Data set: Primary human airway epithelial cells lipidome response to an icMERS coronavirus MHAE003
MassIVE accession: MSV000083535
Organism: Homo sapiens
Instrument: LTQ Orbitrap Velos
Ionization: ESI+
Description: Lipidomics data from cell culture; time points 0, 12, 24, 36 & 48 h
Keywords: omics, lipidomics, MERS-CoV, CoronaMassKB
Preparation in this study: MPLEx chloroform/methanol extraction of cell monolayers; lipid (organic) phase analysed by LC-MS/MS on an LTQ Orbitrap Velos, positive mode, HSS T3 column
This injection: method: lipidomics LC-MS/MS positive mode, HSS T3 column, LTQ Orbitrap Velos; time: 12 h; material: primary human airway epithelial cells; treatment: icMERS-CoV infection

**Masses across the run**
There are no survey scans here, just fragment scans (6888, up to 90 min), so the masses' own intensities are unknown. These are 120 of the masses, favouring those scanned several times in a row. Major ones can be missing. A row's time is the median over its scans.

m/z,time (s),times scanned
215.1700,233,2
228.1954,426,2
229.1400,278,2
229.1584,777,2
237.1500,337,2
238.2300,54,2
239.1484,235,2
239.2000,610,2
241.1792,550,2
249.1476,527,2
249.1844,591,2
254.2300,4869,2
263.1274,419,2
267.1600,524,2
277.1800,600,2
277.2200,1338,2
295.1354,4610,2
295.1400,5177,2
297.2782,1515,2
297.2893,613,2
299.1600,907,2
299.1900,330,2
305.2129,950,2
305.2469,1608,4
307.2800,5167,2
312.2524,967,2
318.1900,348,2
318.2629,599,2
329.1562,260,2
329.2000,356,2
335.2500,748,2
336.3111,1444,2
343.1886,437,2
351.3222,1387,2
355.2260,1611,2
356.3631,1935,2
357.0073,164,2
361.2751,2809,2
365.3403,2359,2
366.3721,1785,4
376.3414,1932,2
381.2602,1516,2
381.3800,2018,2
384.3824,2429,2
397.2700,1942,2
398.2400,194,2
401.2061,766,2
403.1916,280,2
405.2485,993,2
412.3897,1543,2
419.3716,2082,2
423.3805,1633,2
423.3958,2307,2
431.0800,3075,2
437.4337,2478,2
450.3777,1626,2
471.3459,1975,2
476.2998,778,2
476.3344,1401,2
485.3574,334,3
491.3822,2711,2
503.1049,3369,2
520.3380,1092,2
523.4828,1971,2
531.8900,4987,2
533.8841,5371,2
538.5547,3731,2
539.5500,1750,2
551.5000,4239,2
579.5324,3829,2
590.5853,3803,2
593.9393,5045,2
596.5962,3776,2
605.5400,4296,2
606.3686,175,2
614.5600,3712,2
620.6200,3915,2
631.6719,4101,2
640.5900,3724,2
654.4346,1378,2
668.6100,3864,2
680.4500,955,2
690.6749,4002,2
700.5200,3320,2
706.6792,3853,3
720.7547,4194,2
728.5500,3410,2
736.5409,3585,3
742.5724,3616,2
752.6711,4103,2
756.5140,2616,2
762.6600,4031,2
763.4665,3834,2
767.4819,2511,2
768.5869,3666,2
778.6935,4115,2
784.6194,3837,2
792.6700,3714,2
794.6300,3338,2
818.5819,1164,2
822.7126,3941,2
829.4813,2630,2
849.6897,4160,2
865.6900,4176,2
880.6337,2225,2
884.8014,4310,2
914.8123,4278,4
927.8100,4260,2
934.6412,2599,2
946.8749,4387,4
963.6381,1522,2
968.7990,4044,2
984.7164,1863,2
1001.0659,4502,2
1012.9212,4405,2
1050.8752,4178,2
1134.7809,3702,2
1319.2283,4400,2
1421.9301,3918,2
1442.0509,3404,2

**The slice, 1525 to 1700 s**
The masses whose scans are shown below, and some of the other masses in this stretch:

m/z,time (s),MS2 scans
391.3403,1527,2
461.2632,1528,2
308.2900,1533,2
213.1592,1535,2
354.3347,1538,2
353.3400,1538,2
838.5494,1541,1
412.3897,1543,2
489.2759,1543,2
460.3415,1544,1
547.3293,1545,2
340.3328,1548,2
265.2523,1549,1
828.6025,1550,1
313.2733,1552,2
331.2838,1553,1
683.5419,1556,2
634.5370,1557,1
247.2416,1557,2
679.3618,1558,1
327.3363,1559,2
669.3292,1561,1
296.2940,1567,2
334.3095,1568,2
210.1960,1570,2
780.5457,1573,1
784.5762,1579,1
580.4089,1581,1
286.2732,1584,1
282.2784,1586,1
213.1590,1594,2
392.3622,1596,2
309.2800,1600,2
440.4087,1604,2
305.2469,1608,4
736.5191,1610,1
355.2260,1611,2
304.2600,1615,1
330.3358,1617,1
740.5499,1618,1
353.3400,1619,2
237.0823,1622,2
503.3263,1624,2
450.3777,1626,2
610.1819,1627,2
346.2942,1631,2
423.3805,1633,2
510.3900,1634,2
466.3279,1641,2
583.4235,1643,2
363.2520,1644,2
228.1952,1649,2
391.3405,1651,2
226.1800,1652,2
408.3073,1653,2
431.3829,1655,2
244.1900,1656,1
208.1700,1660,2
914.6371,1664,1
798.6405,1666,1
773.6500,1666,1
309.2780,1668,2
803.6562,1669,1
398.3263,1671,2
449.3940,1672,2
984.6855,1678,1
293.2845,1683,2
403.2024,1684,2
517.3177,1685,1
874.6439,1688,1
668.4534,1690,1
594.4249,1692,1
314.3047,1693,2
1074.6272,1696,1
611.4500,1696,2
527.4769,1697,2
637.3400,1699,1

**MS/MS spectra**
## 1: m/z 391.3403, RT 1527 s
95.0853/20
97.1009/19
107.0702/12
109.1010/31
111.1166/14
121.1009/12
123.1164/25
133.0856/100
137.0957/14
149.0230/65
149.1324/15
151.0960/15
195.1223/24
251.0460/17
[M+H]+ of C22H46O5; a weak lead is 2-[2-[2-(2-tetradecoxyethoxy)ethoxy]ethoxy]ethanol, CCCCCCCCCCCCCCOCCOCCOCCOCCO or something close to it. Likely class: Organooxygen compounds.
Fragment ions:
95.0853 C7H11+
97.1009 C7H13+
107.0702 C4H11O3+
109.1010 C8H13+
111.1166 C8H15+
121.1009 C9H13+
123.1164 C9H15+
137.0957 C9H13O+
149.1324 C11H17+
151.0960 C6H15O4+
195.1223 C8H19O5+
Candidates for C22H46O5 [M+H]+, with the chance of each:
2-[2-[2-(2-tetradecoxyethoxy)ethoxy]ethoxy]ethanol, CCCCCCCCCCCCCCOCCOCCOCCOCCO, p=0.38
something else, p=0.62

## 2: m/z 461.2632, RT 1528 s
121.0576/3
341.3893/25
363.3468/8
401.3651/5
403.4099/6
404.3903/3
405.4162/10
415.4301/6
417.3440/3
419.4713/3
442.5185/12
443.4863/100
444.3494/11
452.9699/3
Composition C21H43NaO7P+; not identified further. This scan alone may not settle the call. Some main peaks are unassigned, so the spectrum may be mixed.

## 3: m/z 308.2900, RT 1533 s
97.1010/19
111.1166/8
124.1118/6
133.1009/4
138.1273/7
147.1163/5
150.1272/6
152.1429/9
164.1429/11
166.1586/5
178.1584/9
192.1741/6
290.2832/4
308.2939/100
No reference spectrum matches. No confident formula. By mass alone: 97.1010 C7H13+.

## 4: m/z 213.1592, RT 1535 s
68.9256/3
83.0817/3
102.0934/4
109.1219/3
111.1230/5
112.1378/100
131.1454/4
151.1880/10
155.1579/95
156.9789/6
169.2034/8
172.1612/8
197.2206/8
Ion formula probably C11H21N2O2+. Some main peaks are unassigned, so the spectrum may be mixed.

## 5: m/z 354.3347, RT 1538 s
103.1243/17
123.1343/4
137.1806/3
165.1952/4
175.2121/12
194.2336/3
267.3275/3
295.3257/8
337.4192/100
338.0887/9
Composition C22H44NO2+; not identified further. This scan alone may not settle the call. Some main peaks are unassigned, so the spectrum may be mixed.

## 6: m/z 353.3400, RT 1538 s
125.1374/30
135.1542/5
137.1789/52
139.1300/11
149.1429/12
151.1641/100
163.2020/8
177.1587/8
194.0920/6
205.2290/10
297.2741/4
Composition C23H45O2+; not identified further. This scan alone may not settle the call. Some main peaks are unassigned, so the spectrum may be mixed.

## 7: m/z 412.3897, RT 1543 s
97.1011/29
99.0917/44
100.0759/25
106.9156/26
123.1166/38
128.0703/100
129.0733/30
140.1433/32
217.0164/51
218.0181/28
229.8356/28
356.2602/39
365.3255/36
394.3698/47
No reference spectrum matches. No confident formula. By mass alone: 140.1433 C9H18N+, 123.1166 C9H15+, 100.0759 C5H10NO+, 99.0917 C5H11N2+, 97.1011 C7H13+.

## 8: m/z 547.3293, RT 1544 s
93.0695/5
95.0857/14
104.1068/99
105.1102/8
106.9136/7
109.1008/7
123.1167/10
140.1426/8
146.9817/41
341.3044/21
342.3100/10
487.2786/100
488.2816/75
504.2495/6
Ion formula probably C25H47N4O9+. This spectrum alone may not be enough to confirm it.
Fragment ions:
93.0695 C7H9+
95.0857 C7H11+
104.1068 C5H14NO+
109.1008 C8H13+
123.1167 C9H15+
140.1426 C9H18N+
341.3044 C21H41O3+
487.2786 C24H41NO9+•
488.2816 C24H42NO9+ (CH5N3 lost)

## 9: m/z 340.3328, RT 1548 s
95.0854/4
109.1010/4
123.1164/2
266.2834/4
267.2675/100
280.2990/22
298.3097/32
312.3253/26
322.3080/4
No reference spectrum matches. Ranked ion formulas (unconfirmed): C20H42N3O+ 0.14.

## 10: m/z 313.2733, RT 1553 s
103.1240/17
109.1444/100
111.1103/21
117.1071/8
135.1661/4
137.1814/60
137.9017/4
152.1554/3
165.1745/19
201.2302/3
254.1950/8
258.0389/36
Composition C19H37O3+; not identified further. This scan alone may not settle the call. Some main peaks are unassigned, so the spectrum may be mixed.

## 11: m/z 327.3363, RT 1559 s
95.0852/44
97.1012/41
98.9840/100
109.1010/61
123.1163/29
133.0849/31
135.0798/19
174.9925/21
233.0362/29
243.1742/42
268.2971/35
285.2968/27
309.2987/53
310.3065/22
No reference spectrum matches. No confident formula. By mass alone: 123.1163 C9H15+, 109.1010 C8H13+, 97.1012 C7H13+, 95.0852 C7H11+.

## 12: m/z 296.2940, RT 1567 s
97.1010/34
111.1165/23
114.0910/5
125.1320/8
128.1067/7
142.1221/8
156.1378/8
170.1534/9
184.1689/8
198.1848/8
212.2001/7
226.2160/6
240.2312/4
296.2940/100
Ion C19H38NO+, likely [M+H]+ of C19H37NO; structure open.
Fragment ions:
97.1010 C7H13+
111.1165 C8H15+
114.0910 C6H12NO+
125.1320 C9H17+
128.1067 C7H14NO+
142.1221 C8H16NO+
156.1378 C9H18NO+
170.1534 C10H20NO+
184.1689 C11H22NO+
198.1848 C12H24NO+ (C7H14 lost)
212.2001 C13H26NO+ (C6H12 lost)
226.2160 C14H28NO+ (C5H10 lost)
240.2312 C15H30NO+ (C4H8 lost)
296.2940 C19H38NO+ precursor

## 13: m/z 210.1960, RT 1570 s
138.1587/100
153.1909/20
Composition C12H24N3+; not identified further. This scan alone may not settle the call. Some main peaks are unassigned, so the spectrum may be mixed.

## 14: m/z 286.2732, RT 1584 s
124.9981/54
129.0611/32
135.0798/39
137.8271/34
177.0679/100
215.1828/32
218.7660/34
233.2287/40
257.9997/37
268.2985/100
Ion formula probably C17H36NO2+.

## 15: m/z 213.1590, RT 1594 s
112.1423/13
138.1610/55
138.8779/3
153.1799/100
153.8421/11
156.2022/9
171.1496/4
Ion formula probably C11H21N2O2+. This scan alone may not settle the call. Some main peaks are unassigned, so the spectrum may be mixed.

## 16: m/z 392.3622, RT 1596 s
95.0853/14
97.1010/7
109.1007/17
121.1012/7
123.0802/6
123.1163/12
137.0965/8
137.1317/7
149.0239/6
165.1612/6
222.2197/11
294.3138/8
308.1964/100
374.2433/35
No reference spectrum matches. No confident formula. By mass alone: 137.1317 C10H17+, 137.0965 C9H13O+, 123.1163 C9H15+, 121.1012 C9H13+, 109.1007 C8H13+, 97.1010 C7H13+, 95.0853 C7H11+.

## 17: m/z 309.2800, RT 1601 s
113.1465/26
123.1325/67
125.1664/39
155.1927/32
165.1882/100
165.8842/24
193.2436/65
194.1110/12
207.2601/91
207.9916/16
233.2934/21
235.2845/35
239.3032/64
Composition C20H37O2+; not identified further. This scan alone may not settle the call. Some main peaks are unassigned, so the spectrum may be mixed.

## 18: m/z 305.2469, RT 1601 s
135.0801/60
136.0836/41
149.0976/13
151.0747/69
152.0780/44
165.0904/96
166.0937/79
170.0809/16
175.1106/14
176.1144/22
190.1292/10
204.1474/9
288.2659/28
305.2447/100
Composition C20H33O2+; not identified further.

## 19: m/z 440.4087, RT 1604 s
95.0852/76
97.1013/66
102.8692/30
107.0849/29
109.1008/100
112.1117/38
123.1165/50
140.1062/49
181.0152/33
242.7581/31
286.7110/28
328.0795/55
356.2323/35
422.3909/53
Ion formula probably C27H54NO3+.
Fragment ions:
95.0852 C7H11+
97.1013 C7H13+
107.0849 C8H11+
109.1008 C8H13+
112.1117 C7H14N+
123.1165 C9H15+
140.1062 C8H14NO+

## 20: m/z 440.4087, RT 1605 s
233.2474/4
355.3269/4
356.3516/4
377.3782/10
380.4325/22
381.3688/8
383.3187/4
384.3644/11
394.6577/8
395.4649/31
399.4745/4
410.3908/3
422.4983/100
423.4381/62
Ion formula probably C27H54NO3+. Some main peaks are unassigned, so the spectrum may be mixed.

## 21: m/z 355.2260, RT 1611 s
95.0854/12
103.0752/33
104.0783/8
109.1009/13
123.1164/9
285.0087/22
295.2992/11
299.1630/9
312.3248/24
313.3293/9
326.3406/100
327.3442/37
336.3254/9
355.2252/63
Ion formula probably C23H31O3+. This scan alone may not settle the call.

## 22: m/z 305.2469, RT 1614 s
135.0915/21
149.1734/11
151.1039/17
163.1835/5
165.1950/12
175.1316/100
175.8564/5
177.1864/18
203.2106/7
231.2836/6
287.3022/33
Composition C20H33O2+; not identified further. This scan alone may not settle the call. Some main peaks are unassigned, so the spectrum may be mixed.

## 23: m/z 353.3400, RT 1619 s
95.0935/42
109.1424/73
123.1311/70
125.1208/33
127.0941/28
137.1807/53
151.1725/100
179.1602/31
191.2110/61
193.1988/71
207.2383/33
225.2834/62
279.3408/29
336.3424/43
Composition C23H45O2+; not identified further. This scan alone may not settle the call. Some main peaks are unassigned, so the spectrum may be mixed.

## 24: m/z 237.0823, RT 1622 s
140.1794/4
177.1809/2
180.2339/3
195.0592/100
Reads as inorganic or metal-containing ion. This scan alone may not settle the call.

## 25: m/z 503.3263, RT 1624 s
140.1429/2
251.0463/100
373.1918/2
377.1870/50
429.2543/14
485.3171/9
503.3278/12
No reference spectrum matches. Ranked ion formulas (unconfirmed): C29H47N2O3S+ 0.29.

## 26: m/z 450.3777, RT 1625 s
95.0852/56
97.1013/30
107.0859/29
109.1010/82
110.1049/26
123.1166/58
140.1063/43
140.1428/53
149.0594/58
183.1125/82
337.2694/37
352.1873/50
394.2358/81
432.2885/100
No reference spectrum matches. No confident formula. By mass alone: 140.1428 C9H18N+, 123.1166 C9H15+, 109.1010 C8H13+, 107.0859 C8H11+, 97.1013 C7H13+, 95.0852 C7H11+.

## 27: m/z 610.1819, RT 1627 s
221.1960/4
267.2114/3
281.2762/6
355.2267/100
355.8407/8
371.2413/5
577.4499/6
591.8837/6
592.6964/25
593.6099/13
Reads as siloxane background ion. This scan alone may not settle the call.

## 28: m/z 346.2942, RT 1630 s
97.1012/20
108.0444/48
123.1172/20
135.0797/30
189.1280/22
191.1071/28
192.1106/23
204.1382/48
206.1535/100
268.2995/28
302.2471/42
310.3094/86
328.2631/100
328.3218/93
Ion formula probably C19H40NO4+. This spectrum alone may not be enough to confirm it.

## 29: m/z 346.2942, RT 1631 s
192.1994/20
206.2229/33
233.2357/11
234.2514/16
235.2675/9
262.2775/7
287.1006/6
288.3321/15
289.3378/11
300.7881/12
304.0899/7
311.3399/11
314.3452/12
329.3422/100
Ion formula probably C19H40NO4+. Some main peaks are unassigned, so the spectrum may be mixed.

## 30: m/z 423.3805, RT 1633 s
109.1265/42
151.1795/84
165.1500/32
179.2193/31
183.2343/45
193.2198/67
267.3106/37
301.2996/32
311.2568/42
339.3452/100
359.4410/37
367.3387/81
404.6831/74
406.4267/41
Composition C27H51O3+; not identified further. This scan alone may not settle the call. Some main peaks are unassigned, so the spectrum may be mixed.

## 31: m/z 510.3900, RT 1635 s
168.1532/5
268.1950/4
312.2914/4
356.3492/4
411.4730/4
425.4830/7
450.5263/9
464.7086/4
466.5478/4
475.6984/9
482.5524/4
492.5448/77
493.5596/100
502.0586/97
Ion formula probably C26H57NO6P+. Some main peaks are unassigned, so the spectrum may be mixed.

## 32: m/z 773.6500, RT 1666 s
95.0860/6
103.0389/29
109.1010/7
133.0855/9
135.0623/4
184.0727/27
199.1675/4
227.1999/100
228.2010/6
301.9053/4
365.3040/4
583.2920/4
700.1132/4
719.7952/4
Likely the lipid SM 39:1;O2 (C44H89N2O6P, [M+H]+).
Fragment ions:
95.0860 C7H11+
103.0389 C4H7O3+
109.1010 C8H13+
184.0727 C5H15NO4P+
227.1999 C14H27O2+
365.3040 C23H41O3+

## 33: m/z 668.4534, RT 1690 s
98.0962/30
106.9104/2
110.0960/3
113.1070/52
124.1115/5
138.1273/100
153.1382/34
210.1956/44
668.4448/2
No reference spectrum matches. No confident formula. By mass alone: 153.1382 C9H17N2+, 138.1273 C9H16N+, 124.1115 C8H14N+, 113.1070 C6H13N2+, 98.0962 C6H12N+.

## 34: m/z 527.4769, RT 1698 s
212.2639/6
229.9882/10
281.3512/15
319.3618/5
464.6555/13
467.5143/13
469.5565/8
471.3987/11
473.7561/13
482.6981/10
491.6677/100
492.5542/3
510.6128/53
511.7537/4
Composition C31H63N2O4+; not identified further. This scan alone may not settle the call. Some main peaks are unassigned, so the spectrum may be mixed.

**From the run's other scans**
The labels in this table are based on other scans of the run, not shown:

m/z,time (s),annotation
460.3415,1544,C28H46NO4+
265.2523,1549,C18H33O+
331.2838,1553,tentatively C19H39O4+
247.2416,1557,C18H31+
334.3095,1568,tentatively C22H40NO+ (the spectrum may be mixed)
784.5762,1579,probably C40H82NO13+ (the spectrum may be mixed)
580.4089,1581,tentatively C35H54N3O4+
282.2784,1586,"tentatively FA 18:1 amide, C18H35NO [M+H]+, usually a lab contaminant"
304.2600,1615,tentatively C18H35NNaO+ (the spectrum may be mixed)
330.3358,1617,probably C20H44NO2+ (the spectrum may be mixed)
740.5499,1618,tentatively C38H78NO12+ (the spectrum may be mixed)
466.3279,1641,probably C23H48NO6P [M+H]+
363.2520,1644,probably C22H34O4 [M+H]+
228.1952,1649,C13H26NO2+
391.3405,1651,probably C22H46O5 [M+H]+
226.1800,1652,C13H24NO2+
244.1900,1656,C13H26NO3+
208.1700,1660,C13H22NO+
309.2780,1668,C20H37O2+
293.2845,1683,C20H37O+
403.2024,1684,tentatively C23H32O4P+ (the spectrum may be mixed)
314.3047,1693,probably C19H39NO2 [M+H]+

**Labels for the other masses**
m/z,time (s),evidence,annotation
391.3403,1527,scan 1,"tentatively 2-[2-[2-(2-tetradecoxyethoxy)ethoxy]ethoxy]ethanol or an isomer, C22H46O5 [M+H]+, usually a lab contaminant"
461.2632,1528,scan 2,probably C21H43NaO7P+ (the spectrum may be mixed)
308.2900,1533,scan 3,unlabelled
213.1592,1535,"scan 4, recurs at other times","tentatively C11H21N2O2+ (the spectrum may be mixed) (perhaps background, or a peak's tail)"
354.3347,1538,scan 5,probably C22H44NO2+ (the spectrum may be mixed)
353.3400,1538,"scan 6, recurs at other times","probably C23H45O2+ (the spectrum may be mixed) (perhaps background, or a peak's tail)"
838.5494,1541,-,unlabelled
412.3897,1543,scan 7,unlabelled
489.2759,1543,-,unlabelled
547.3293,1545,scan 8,tentatively C25H47N4O9+
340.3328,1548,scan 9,unlabelled
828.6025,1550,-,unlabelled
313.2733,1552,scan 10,probably C19H37O3+ (the spectrum may be mixed)
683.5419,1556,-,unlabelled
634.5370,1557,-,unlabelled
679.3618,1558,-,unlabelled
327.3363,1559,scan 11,unlabelled
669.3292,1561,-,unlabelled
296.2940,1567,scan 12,probably C19H37NO [M+H]+
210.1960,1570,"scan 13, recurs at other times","probably C12H24N3+ (the spectrum may be mixed) (perhaps background, or a peak's tail)"
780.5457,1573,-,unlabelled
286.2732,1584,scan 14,tentatively C17H36NO2+
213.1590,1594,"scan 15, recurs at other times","tentatively C11H21N2O2+ (the spectrum may be mixed) (perhaps background, or a peak's tail)"
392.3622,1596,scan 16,unlabelled
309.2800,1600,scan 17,probably C20H37O2+ (the spectrum may be mixed)
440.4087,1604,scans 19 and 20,tentatively C27H54NO3+
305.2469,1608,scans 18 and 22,probably C20H33O2+
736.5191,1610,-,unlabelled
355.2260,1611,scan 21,tentatively C23H31O3+
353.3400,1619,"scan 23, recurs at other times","probably C23H45O2+ (the spectrum may be mixed) (perhaps background, or a peak's tail)"
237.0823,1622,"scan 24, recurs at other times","probably an inorganic or metal-containing ion (perhaps background, or a peak's tail)"
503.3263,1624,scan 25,unlabelled
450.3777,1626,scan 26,unlabelled
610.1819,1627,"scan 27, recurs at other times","probably a siloxane background ion (perhaps background, or a peak's tail)"
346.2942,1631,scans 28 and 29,tentatively C19H40NO4+
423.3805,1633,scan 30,probably C27H51O3+ (the spectrum may be mixed)
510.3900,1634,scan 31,tentatively C26H57NO6P+ (the spectrum may be mixed)
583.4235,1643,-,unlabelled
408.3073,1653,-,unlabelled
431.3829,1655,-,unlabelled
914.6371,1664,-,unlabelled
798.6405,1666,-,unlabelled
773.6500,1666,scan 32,"likely SM 39:1;O2, C44H89N2O6P [M+H]+"
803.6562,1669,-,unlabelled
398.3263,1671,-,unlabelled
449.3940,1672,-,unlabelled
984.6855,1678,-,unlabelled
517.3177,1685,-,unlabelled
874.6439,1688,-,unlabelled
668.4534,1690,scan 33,unlabelled
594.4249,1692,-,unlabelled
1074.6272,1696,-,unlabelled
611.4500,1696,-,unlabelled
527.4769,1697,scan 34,probably C31H63N2O4+ (the spectrum may be mixed)
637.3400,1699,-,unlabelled